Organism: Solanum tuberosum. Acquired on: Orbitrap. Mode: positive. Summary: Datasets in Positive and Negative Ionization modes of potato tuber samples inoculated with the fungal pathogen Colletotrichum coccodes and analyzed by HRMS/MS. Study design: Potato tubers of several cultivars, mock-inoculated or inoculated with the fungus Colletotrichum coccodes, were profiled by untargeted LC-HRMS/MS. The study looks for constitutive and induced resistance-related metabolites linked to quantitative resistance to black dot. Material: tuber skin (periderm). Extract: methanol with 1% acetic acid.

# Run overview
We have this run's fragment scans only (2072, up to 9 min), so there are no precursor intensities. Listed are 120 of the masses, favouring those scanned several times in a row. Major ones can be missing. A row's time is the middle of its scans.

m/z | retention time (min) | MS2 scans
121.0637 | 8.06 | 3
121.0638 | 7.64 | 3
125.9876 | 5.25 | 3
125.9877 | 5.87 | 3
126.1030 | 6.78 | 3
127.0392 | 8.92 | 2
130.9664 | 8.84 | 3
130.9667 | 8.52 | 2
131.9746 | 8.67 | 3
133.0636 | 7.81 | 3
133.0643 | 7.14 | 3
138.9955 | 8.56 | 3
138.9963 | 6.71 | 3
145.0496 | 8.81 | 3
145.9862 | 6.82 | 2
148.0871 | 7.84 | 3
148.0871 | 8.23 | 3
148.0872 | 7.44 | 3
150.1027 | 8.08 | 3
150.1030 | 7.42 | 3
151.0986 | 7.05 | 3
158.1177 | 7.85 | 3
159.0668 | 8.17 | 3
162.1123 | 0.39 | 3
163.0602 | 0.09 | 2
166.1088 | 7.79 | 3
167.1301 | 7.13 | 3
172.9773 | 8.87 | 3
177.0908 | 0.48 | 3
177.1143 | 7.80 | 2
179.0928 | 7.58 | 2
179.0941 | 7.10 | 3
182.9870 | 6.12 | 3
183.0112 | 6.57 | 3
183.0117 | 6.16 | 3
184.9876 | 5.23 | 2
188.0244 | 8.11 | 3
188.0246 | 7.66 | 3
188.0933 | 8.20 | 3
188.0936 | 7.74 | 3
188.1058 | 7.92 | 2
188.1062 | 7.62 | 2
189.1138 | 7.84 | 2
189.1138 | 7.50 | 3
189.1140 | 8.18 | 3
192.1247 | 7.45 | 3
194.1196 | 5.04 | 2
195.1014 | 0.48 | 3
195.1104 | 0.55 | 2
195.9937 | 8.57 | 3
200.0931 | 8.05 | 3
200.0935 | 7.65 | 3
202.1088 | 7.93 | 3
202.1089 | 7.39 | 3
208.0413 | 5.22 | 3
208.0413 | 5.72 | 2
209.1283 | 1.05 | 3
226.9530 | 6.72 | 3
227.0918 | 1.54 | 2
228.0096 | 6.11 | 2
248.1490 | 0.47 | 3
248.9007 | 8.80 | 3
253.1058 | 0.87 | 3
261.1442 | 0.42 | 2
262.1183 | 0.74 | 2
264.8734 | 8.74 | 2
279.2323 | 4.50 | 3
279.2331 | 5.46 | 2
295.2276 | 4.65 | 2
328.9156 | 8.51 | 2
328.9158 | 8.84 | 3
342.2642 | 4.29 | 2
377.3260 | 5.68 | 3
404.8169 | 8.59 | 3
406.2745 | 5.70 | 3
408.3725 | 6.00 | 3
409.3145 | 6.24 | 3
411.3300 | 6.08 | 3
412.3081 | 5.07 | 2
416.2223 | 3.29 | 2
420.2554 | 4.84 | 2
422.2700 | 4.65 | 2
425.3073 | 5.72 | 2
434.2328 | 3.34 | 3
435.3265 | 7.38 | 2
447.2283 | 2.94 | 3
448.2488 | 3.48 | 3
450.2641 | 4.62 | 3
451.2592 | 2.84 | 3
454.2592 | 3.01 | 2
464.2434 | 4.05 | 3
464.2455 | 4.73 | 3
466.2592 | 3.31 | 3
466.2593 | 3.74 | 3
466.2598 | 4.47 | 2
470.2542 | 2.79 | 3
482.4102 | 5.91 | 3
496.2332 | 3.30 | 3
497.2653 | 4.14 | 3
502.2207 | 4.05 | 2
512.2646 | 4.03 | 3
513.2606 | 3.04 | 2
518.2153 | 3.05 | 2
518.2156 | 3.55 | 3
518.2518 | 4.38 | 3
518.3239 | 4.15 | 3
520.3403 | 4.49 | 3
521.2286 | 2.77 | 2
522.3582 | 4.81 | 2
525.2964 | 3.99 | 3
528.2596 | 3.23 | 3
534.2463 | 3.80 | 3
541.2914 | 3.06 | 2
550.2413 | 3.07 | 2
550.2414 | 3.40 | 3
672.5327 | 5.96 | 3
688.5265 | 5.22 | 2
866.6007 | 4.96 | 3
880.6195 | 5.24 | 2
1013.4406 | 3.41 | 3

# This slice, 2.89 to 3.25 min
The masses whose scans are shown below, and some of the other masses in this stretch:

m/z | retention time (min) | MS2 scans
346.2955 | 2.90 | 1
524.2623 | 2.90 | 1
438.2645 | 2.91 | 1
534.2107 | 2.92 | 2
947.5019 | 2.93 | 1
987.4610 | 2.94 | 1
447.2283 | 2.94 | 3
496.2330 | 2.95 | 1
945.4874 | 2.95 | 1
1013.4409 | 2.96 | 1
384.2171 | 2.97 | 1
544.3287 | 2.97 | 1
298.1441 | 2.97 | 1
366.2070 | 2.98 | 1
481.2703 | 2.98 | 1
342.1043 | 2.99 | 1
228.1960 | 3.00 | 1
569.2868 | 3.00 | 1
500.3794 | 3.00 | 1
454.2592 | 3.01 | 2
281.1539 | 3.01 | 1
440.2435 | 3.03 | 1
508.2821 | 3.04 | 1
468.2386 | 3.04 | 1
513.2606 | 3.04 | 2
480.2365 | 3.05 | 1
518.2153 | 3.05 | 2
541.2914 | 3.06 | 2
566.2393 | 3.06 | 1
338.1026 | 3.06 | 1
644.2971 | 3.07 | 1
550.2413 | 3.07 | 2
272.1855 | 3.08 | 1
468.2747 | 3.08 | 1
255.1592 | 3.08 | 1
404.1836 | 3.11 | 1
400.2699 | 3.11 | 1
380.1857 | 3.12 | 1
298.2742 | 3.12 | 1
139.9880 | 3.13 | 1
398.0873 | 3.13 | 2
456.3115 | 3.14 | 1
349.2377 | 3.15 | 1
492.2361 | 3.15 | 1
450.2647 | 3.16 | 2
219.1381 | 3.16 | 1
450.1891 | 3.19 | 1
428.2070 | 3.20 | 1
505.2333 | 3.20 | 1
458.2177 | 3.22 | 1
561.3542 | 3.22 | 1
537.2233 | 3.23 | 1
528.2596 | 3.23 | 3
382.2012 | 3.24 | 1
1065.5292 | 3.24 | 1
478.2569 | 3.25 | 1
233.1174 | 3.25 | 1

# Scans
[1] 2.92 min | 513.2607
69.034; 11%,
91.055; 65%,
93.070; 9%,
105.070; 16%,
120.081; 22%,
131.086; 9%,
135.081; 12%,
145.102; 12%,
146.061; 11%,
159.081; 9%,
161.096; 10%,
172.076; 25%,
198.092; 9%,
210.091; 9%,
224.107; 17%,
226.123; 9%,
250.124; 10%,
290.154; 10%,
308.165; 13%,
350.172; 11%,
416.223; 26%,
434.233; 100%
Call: C28H37N2O7+; most likely C28H33NO7 as [M+NH4]+. No structure assigned.
Annotated peaks:
434.233 C27H32NO4+
416.223 C27H30NO3+
350.172 C19H26O6+•
308.165 C20H22NO2+
290.154 C20H20NO+
250.124 C17H16NO+
226.123 C15H16NO+
224.107 C15H14NO+
210.091 C14H12NO+
198.092 C13H12NO+
172.076 C11H10NO+
161.096 C11H13O+
159.081 C11H11O+
146.061 C9H8NO+
145.102 C11H13+
135.081 C9H11O+
131.086 C10H11+
120.081 C8H10N+
105.070 C8H9+
93.070 C7H9+
91.055 C7H7+
69.034 C4H5O+
Ranked candidates for C28H33NO7 [M+NH4]+:
CC1=C(C)C2C(Cc3ccccc3)NC(=O)C23OC(=O)OC=CC(C)(O)C(=O)C(C)CC=CC3C1O, p=8%
Cytochalasine, CC1CC=CC2C3OC3(C)C(C)C3C(Cc4ccccc4)NC(=O)C23OC(=O)OC=CC(C)(O)C1=O, p=7%
something else, p=85%

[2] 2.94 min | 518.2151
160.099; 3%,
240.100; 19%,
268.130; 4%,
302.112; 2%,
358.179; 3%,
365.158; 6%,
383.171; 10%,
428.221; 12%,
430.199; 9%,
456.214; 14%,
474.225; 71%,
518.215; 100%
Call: Comes out with scan 1, and together they fit one molecule, C28H33NO7, as [M+NH4]+ there and [M+Na]+ here. The ion is then C28H33NNaO7+.
Annotated peaks:
518.215 precursor
474.225 C27H33NNaO5+
456.214 C27H31NNaO4+
430.199 C25H29NNaO4+
383.171 C20H26NNaO5+•
268.130 C15H19NNaO2+
240.100 C13H15NNaO2+

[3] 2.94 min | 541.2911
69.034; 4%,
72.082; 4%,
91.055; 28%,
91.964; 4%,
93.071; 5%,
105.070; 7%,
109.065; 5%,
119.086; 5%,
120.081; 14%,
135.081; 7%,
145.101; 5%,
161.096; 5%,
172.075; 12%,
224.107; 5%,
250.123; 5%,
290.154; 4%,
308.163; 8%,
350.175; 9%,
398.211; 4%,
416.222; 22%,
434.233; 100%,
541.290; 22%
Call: C30H41N2O7+; most likely C30H37NO7 as [M+NH4]+. No structure assigned.
Annotated peaks:
541.290 precursor
434.233 C27H32NO4+
416.222 C27H30NO3+
350.175 C22H24NO3+
290.154 C20H20NO+
250.123 C17H16NO+
224.107 C15H14NO+
172.075 C11H10NO+
161.096 C11H13O+
145.101 C11H13+
135.081 C9H11O+
120.081 C8H10N+
119.086 C9H11+
109.065 C7H9O+
105.070 C8H9+
93.071 C7H9+
91.055 C7H7+
69.034 C4H5O+

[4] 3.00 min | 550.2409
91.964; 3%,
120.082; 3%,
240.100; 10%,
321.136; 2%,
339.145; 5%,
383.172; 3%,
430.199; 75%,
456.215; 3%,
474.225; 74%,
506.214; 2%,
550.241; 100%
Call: C29H37NNaO8+; most likely C29H37NO8 as [M+Na]+. No structure assigned. Class: Isoindoles and derivatives.
Annotated peaks:
550.241 precursor
240.100 C13H15NNaO2+
Ranked candidates for C29H37NO8 [M+Na]+:
COC(=O)OC12C(=O)NC(Cc3ccccc3)C1C(C)C1(C)OC1C2C=CCC(C)C(=O)C(C)(O)CC=O, p=41%
Cytochalasin Z19, C=C1C(C)C2C(Cc3ccccc3)NC(=O)C2(OC(=O)OC)C(C=CCC(C)C(=O)C(C)(O)CC=O)C1O, p=9%
something else, p=50%

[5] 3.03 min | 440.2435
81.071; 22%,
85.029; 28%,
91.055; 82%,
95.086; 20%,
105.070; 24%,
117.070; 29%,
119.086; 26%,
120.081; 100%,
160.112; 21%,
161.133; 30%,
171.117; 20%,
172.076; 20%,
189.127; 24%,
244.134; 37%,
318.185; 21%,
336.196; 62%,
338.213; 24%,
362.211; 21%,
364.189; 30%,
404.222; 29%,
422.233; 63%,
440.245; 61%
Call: Ion formula C26H34NO5+; adduct and structure open.
Annotated peaks:
440.245 precursor
422.233 C26H32NO4+
404.222 C26H30NO3+
364.189 C23H26NO3+
362.211 C24H28NO2+
338.213 C22H28NO2+
336.196 C22H26NO2+
318.185 C22H24NO+
244.134 C15H18NO2+
189.127 C13H17O+
172.076 C11H10NO+
171.117 C13H15+
161.133 C12H17+
160.112 C11H14N+
120.081 C8H10N+
119.086 C9H11+
117.070 C9H9+
105.070 C8H9+
95.086 C7H11+
91.055 C7H7+
85.029 C4H5O2+
81.071 C6H9+

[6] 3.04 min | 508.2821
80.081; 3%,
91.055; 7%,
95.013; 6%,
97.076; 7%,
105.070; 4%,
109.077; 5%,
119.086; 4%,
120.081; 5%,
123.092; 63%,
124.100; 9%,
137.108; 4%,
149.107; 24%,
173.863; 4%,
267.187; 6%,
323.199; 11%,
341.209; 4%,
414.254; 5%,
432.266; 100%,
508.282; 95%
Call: Ion formula probably C30H34N7O+.

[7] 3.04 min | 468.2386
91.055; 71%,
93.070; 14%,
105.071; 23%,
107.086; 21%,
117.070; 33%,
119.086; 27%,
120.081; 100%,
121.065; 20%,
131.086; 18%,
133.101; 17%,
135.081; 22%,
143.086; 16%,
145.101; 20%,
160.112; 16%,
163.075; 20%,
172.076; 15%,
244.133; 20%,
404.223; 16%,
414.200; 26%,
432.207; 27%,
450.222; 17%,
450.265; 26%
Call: C27H34NO6+; most likely C27H33NO6 as [M+H]+. No structure assigned.
Annotated peaks:
404.223 C26H30NO3+
244.133 C15H18NO2+
172.076 C11H10NO+
163.075 C10H11O2+
160.112 C11H14N+
145.101 C11H13+
143.086 C11H11+
135.081 C9H11O+
133.101 C10H13+
131.086 C10H11+
121.065 C8H9O+
120.081 C8H10N+
119.086 C9H11+
117.070 C9H9+
107.086 C8H11+
105.071 C8H9+
93.070 C7H9+
91.055 C7H7+

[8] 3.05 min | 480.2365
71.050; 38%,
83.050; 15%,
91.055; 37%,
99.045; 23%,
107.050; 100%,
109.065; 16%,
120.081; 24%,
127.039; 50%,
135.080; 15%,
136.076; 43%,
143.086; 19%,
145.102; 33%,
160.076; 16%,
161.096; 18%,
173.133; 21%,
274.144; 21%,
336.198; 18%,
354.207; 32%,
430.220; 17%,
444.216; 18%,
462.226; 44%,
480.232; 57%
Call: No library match. Formula candidates: C28H34NO6+ 0.65; C26H35NNaO6+ 0.22. Under C28H34NO6+: peaks explained: 462.226 C28H32NO5+, 444.216 C28H30NO4+, 430.220 C24H32NO6+, 354.207 C22H28NO3+, 336.198 C22H26NO2+, 274.144 C16H20NO3+, 173.133 C13H17+, 161.096 C11H13O+, 160.076 C10H10NO+, 145.102 C11H13+, 143.086 C11H11+, 136.076 C8H10NO+, 135.080 C9H11O+, 127.039 C6H7O3+, 120.081 C8H10N+, 109.065 C7H9O+, 107.050 C7H7O+, 99.045 C5H7O2+, 91.055 C7H7+, 83.050 C5H7O+, 71.050 C4H7O+. Neutral losses: H2O to 462.226, 2 H2O to 444.216.

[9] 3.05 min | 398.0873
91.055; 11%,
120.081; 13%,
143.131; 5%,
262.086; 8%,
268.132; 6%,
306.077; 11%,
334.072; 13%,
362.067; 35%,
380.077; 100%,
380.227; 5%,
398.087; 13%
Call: C20H16NO8+; most likely C20H15NO8 as [M+H]+. No structure assigned. This scan alone may not settle the call.
Annotated peaks:
398.087 precursor
380.077 C20H14NO7+
362.067 C20H12NO6+
334.072 C19H12NO5+
306.077 C18H12NO4+
262.086 C17H12NO2+
120.081 C8H10N+
91.055 C7H7+

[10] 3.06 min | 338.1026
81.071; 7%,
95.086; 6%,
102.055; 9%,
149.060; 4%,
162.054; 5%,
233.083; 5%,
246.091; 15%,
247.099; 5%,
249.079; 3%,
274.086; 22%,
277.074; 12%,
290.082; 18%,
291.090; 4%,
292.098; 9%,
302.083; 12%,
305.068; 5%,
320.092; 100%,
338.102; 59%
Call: C19H16NO5+; most likely C19H15NO5 as [M+H]+. No structure assigned.
Annotated peaks:
338.102 precursor
320.092 C19H14NO4+
302.083 C19H12NO3+
292.098 C18H14NO3+
290.082 C18H12NO3+
277.074 C17H11NO3+•
274.086 C18H12NO2+
246.091 C17H12NO+
233.083 C13H13O4+
162.054 C9H8NO2+
149.060 C9H9O2+
102.055 C4H8NO2+
81.071 C6H9+

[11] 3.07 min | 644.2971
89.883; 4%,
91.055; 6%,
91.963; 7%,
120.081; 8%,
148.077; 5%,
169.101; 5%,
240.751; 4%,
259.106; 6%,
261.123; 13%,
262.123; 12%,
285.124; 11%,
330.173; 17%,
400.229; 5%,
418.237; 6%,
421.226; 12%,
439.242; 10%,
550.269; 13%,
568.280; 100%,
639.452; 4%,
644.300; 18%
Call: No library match. Formula: undetermined. Small ions: 120.081 C8H10N+, 91.055 C7H7+.

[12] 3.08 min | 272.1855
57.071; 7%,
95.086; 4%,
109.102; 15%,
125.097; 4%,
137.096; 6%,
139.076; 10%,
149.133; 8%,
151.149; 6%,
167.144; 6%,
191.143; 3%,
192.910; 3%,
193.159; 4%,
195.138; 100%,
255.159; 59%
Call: Ion formula C14H26NO4+; adduct and structure open.
Annotated peaks:
255.159 C14H23O4+
195.138 C12H19O2+
193.159 C13H21O+
167.144 C11H19O+
151.149 C11H19+
149.133 C11H17+
139.076 C8H11O2+
137.096 C9H13O+
109.102 C8H13+
95.086 C7H11+
57.071 C4H9+

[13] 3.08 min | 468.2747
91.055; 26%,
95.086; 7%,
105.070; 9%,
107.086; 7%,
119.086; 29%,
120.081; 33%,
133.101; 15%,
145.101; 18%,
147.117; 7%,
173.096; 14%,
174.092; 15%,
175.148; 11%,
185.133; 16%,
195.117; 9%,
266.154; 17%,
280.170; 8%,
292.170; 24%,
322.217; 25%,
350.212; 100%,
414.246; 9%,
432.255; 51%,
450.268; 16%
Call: C28H38NO5+; most likely C28H37NO5 as [M+H]+. No structure assigned.
Annotated peaks:
450.268 C28H36NO4+
432.255 C28H34NO3+
414.246 C28H32NO2+
350.212 C23H28NO2+
322.217 C22H28NO+
292.170 C20H22NO+
280.170 C19H22NO+
266.154 C18H20NO+
195.117 C15H15+
185.133 C14H17+
175.148 C13H19+
174.092 C11H12NO+
173.096 C12H13O+
147.117 C11H15+
145.101 C11H13+
133.101 C10H13+
120.081 C8H10N+
119.086 C9H11+
107.086 C8H11+
105.070 C8H9+
95.086 C7H11+
91.055 C7H7+

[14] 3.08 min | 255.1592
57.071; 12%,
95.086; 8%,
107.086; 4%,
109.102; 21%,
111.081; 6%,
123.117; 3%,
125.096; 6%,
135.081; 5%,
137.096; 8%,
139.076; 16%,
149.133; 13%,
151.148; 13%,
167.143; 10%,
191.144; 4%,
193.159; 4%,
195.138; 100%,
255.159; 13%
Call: Ion formula C14H23O4+; adduct and structure open.
Annotated peaks:
255.159 precursor
195.138 C12H19O2+
193.159 C13H21O+
191.144 C13H19O+
167.143 C11H19O+
151.148 C11H19+
149.133 C11H17+
139.076 C8H11O2+
137.096 C9H13O+
135.081 C9H11O+
125.096 C8H13O+
111.081 C7H11O+
109.102 C8H13+
95.086 C7H11+
57.071 C4H9+

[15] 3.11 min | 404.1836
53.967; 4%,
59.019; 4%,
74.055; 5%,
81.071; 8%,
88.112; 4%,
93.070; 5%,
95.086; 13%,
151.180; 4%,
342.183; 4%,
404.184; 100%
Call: Ion formula probably C23H27NNaO4+. This ion alone may not settle the call.
Annotated peaks:
404.184 precursor
342.183 C22H25NNaO+
95.086 C7H11+
93.070 C7H9+
88.112 C5H14N+
81.071 C6H9+

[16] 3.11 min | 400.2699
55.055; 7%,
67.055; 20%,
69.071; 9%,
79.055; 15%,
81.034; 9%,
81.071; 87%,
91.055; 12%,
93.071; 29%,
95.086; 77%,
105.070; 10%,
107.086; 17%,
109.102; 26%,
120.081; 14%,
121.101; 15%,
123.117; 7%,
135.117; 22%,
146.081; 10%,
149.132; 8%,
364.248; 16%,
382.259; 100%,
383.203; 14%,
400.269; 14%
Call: Ion formula probably C21H38NO6+.
Annotated peaks:
400.269 precursor
382.259 C21H36NO5+
364.248 C21H34NO4+
149.132 C11H17+
146.081 C6H12NO3+
135.117 C10H15+
123.117 C9H15+
121.101 C9H13+
120.081 C8H10N+
109.102 C8H13+
107.086 C8H11+
105.070 C8H9+
95.086 C7H11+
93.071 C7H9+
91.055 C7H7+
81.071 C6H9+
81.034 C5H5O+
79.055 C6H7+
69.071 C5H9+
67.055 C5H7+
55.055 C4H7+
Ranked candidates for C21H37NO6 [M+H]+:
CCCCCCC(=O)CCCCCCC=CC1OC(=O)C(N)(CO)C(O)C1O, p=8%
CC(C)=CCCC(C)=CCCC(C)=CC(=O)NCC(O)C(O)C(O)C(O)CO (in silico), p=4%
something else, p=88%

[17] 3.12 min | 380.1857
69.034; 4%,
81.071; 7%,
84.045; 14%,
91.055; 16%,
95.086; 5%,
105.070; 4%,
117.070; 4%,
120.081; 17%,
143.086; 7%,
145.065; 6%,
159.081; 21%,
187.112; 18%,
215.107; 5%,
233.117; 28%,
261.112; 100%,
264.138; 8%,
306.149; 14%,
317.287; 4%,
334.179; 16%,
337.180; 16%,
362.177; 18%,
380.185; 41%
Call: Ion formula C23H26NO4+; adduct and structure open.
Annotated peaks:
380.185 precursor
362.177 C23H24NO3+
337.180 C22H25O3+
334.179 C22H24NO2+
306.149 C20H20NO2+
264.138 C18H18NO+
261.112 C15H17O4+
233.117 C14H17O3+
215.107 C14H15O2+
187.112 C13H15O+
159.081 C11H11O+
145.065 C10H9O+
143.086 C11H11+
120.081 C8H10N+
117.070 C9H9+
105.070 C8H9+
95.086 C7H11+
91.055 C7H7+
84.045 C4H6NO+
81.071 C6H9+

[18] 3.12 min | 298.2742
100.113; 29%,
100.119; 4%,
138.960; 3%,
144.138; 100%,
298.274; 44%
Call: Tentatively Spiroxamine, CCCN(CC)CC1COC2(CCC(C(C)(C)C)CC2)O1 (C18H35NO2, [M+H]+). Class: Organooxygen compounds.
Annotated peaks:
298.274 precursor
144.138 C8H18NO+
100.113 C6H14N+
Ranked candidates for C18H35NO2 [M+H]+:
Spiroxamine, CCCN(CC)CC1COC2(CCC(C(C)(C)C)CC2)O1, p=63%
something else, p=37%

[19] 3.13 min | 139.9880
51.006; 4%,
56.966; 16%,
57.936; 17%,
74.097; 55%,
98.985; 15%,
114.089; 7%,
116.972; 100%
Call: Reads as inorganic or metal-containing ion. This scan alone may not settle the call.

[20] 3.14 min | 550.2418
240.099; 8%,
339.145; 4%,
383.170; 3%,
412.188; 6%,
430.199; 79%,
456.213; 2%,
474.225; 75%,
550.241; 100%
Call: C29H37NNaO8+; most likely C29H37NO8 as [M+Na]+. No structure assigned. Class: Isoindoles and derivatives.
Annotated peaks:
550.241 precursor
430.199 C25H29NNaO4+
412.188 C25H27NNaO3+
240.099 C13H15NNaO2+
Ranked candidates for C29H37NO8 [M+Na]+:
COC(=O)OC12C(=O)NC(Cc3ccccc3)C1C(C)C1(C)OC1C2C=CCC(C)C(=O)C(C)(O)CC=O, p=41%
Cytochalasin Z19, C=C1C(C)C2C(Cc3ccccc3)NC(=O)C2(OC(=O)OC)C(C=CCC(C)C(=O)C(C)(O)CC=O)C1O, p=9%
something else, p=50%

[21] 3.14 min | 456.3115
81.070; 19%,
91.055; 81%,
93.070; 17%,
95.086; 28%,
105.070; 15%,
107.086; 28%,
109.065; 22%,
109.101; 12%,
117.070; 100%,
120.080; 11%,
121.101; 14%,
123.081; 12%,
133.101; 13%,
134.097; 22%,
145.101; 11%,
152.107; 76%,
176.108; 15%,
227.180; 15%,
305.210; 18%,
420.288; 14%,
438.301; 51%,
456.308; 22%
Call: Ion formula C28H42NO4+; adduct and structure open.
Annotated peaks:
456.308 precursor
438.301 C28H40NO3+
420.288 C28H38NO2+
305.210 C19H29O3+
227.180 C17H23+
176.108 C11H14NO+
152.107 C9H14NO+
145.101 C11H13+
134.097 C9H12N+
133.101 C10H13+
123.081 C8H11O+
121.101 C9H13+
120.080 C8H10N+
117.070 C9H9+
109.101 C8H13+
109.065 C7H9O+
107.086 C8H11+
105.070 C8H9+
95.086 C7H11+
93.070 C7H9+
91.055 C7H7+
81.070 C6H9+

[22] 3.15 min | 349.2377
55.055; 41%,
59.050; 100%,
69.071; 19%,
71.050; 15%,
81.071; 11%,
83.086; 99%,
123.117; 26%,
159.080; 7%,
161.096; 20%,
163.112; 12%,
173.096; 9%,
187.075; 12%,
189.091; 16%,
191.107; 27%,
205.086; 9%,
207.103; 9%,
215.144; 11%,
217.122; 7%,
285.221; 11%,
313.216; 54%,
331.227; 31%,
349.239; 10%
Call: C21H33O4+; most likely C21H32O4 as [M+H]+. No structure assigned.
Annotated peaks:
349.239 precursor
331.227 C21H31O3+
313.216 C21H29O2+
285.221 C20H29O+
217.122 C14H17O2+
215.144 C15H19O+
207.103 C12H15O3+
205.086 C12H13O3+
191.107 C12H15O2+
189.091 C12H13O2+
187.075 C12H11O2+
173.096 C12H13O+
163.112 C11H15O+
161.096 C11H13O+
159.080 C11H11O+
123.117 C9H15+
83.086 C6H11+
81.071 C6H9+
71.050 C4H7O+
69.071 C5H9+
59.050 C3H7O+
55.055 C4H7+

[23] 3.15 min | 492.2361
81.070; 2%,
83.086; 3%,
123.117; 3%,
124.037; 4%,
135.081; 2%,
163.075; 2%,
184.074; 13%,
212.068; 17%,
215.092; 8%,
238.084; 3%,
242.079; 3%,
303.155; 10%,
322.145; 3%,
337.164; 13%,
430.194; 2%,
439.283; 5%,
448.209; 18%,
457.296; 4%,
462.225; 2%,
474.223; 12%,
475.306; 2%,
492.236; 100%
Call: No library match. Formula candidates: C22H39NO9P+ 0.70; C27H35NNaO6+ 0.24. If right, neutral C22H38NO9P, [M+H]+. Under C22H39NO9P+: assigned ions: 474.223 C22H37NO8P+, 462.225 C21H37NO8P+, 448.209 C20H35NO8P+, 337.164 C18H25O6+, 303.155 C11H28O7P+, 242.079 C7H17NO6P+, 238.084 C8H17NO5P+, 215.092 C10H15O5+, 212.068 C6H15NO5P+, 184.074 C5H15NO4P+, 163.075 C10H11O2+, 135.081 C9H11O+, 123.117 C9H15+, 83.086 C6H11+, 81.070 C6H9+. Neutral losses: CH2O to 462.225.

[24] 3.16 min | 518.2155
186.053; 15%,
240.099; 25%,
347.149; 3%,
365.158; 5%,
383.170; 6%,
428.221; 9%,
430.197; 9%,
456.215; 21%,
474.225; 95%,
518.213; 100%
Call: This mass peaks at the same time as that of scan 1, and the two masses fit one molecule, C28H33NO7, as [M+NH4]+ there and [M+Na]+ here. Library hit: Cytochalasine; C28H33NO7; [M+Na]+; CC1CC=CC2C3OC3(C)C(C)C3C(Cc4ccccc4)N=C(O)C23OC(=O)OC=CC(C)(O)C1=O. (Alkaloids and derivatives > Cytochalasans).
Annotated peaks:
518.213 precursor
474.225 C27H33NNaO5+
456.215 C27H31NNaO4+
240.099 C13H15NNaO2+

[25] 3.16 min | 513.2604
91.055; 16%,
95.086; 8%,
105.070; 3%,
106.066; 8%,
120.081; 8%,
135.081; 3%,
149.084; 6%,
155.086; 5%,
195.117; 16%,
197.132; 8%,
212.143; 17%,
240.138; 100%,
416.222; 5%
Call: Appears at about the same time as scan 24, and together they fit one molecule, C28H33NO7, as [M+Na]+ there and [M+NH4]+ here. The ion is then C28H37N2O7+.
Annotated peaks:
416.222 C27H30NO3+
240.138 C16H18NO+
212.143 C15H18N+
197.132 C15H17+
195.117 C15H15+
155.086 C12H11+
120.081 C8H10N+
106.066 C7H8N+
95.086 C7H11+
91.055 C7H7+

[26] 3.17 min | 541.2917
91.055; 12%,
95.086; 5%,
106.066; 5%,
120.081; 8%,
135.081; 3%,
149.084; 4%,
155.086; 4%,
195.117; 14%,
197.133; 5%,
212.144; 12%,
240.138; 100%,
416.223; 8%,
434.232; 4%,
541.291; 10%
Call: Ion formula probably C30H41N2O7+.
Annotated peaks:
541.291 precursor
416.223 C27H30NO3+
240.138 C16H18NO+
212.144 C15H18N+
197.133 C15H17+
195.117 C15H15+
120.081 C8H10N+
106.066 C7H8N+
95.086 C7H11+
91.055 C7H7+
Ranked candidates for C30H37NO7 [M+NH4]+:
19,20-Epoxycytochalasin Q, CC(=O)OC1C2OC2C(C)(O)C(=O)C(C)CC=CC2C3OC3(C)C(C)C3C(Cc4ccccc4)NC(=O)C213, p=7%
19,20-Epoxycytochalasin D, C=C1C(C)C2C(Cc3ccccc3)NC(=O)C23C(C=CCC(C)C(=O)C(C)(O)C2OC2C3OC(C)=O)C1O, p=4%
something else, p=89%

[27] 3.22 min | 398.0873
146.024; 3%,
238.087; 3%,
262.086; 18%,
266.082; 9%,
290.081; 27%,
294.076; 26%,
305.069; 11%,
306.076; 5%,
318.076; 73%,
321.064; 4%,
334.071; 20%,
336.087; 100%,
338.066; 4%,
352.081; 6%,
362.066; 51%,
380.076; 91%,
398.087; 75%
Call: C20H16NO8+; most likely C20H15NO8 as [M+H]+. No structure assigned.
Annotated peaks:
398.087 precursor
380.076 C20H14NO7+
362.066 C20H12NO6+
352.081 C19H14NO6+
338.066 C18H12NO6+
336.087 C19H14NO5+
334.071 C19H12NO5+
318.076 C19H12NO4+
306.076 C18H12NO4+
294.076 C17H12NO4+
290.081 C18H12NO3+
266.082 C16H12NO3+
262.086 C17H12NO2+

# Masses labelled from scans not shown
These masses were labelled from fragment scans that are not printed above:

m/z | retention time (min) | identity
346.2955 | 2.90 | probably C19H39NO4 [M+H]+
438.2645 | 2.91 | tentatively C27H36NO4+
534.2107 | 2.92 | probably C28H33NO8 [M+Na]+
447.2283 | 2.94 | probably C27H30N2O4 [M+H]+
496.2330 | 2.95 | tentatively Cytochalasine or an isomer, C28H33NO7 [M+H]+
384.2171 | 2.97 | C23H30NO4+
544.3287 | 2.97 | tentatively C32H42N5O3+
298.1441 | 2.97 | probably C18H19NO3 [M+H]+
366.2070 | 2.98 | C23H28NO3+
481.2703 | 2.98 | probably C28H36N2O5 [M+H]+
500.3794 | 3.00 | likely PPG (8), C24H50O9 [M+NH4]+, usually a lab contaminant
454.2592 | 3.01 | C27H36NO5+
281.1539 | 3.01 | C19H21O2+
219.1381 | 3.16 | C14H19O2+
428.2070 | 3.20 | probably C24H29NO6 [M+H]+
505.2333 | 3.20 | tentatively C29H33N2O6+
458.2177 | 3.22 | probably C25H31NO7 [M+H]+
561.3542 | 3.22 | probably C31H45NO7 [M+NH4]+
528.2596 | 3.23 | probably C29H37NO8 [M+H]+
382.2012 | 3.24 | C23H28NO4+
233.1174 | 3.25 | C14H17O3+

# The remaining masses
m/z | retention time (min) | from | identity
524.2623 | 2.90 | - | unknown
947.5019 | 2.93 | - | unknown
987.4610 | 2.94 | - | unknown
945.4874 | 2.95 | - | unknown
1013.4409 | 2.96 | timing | probably [2M+Na]+ of the molecule that gives 496.2330 (tentatively Cytochalasine or an isomer)
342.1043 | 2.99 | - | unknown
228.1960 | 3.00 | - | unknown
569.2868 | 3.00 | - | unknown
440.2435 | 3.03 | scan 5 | C26H34NO5+
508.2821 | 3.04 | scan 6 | tentatively C30H34N7O+
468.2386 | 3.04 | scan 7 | probably C27H33NO6 [M+H]+
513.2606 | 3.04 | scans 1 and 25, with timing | probably [M+NH4]+ of the molecule that gives 518.2153 (putatively Cytochalasine)
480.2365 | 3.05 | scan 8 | unknown
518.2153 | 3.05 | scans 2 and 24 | putatively Cytochalasine, C28H33NO7 [M+Na]+
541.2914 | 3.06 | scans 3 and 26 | probably C30H37NO7 [M+NH4]+
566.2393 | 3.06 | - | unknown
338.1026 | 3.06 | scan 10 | probably C19H15NO5 [M+H]+
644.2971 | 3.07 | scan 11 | unknown
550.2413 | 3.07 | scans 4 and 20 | probably C29H37NO8 [M+Na]+
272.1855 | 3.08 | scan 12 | C14H26NO4+
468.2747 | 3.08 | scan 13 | probably C28H37NO5 [M+H]+
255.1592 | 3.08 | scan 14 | C14H23O4+
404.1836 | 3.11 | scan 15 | tentatively C23H27NNaO4+
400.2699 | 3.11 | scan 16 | tentatively C21H38NO6+
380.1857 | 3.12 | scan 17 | C23H26NO4+
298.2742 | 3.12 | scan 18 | tentatively Spiroxamine, C18H35NO2 [M+H]+
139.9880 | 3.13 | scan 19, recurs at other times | probably an inorganic or metal-containing ion (perhaps background, or a peak's tail)
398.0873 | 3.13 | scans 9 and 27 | probably C20H15NO8 [M+H]+
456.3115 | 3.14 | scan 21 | C28H42NO4+
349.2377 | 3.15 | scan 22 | probably C21H32O4 [M+H]+
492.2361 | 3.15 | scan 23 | unknown
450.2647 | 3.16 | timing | probably [M+H-H2O]+ of the molecule that gives 468.2747 (C28H37NO5)
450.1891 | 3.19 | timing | probably [M+Na]+ of the molecule that gives 428.2070 (C24H29NO6)
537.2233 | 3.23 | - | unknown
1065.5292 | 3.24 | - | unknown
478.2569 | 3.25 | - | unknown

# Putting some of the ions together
- At 2.95 min, 2 masses probably come from one molecule, tentatively Cytochalasine or an isomer (C28H33NO7): 496.2330 [M+H]+ and 1013.4409 [2M+Na]+.
- At 3.05 min, 2 masses probably come from one molecule, putatively Cytochalasine (C28H33NO7): 518.2153 [M+Na]+ and 513.2606 [M+NH4]+.
- At 3.08 min, 2 masses probably come from one molecule, C28H37NO5: 468.2747 [M+H]+ and 450.2647 [M+H-H2O]+.
- At 3.20 min, 2 masses probably come from one molecule, C24H29NO6: 428.2070 [M+H]+ and 450.1891 [M+Na]+.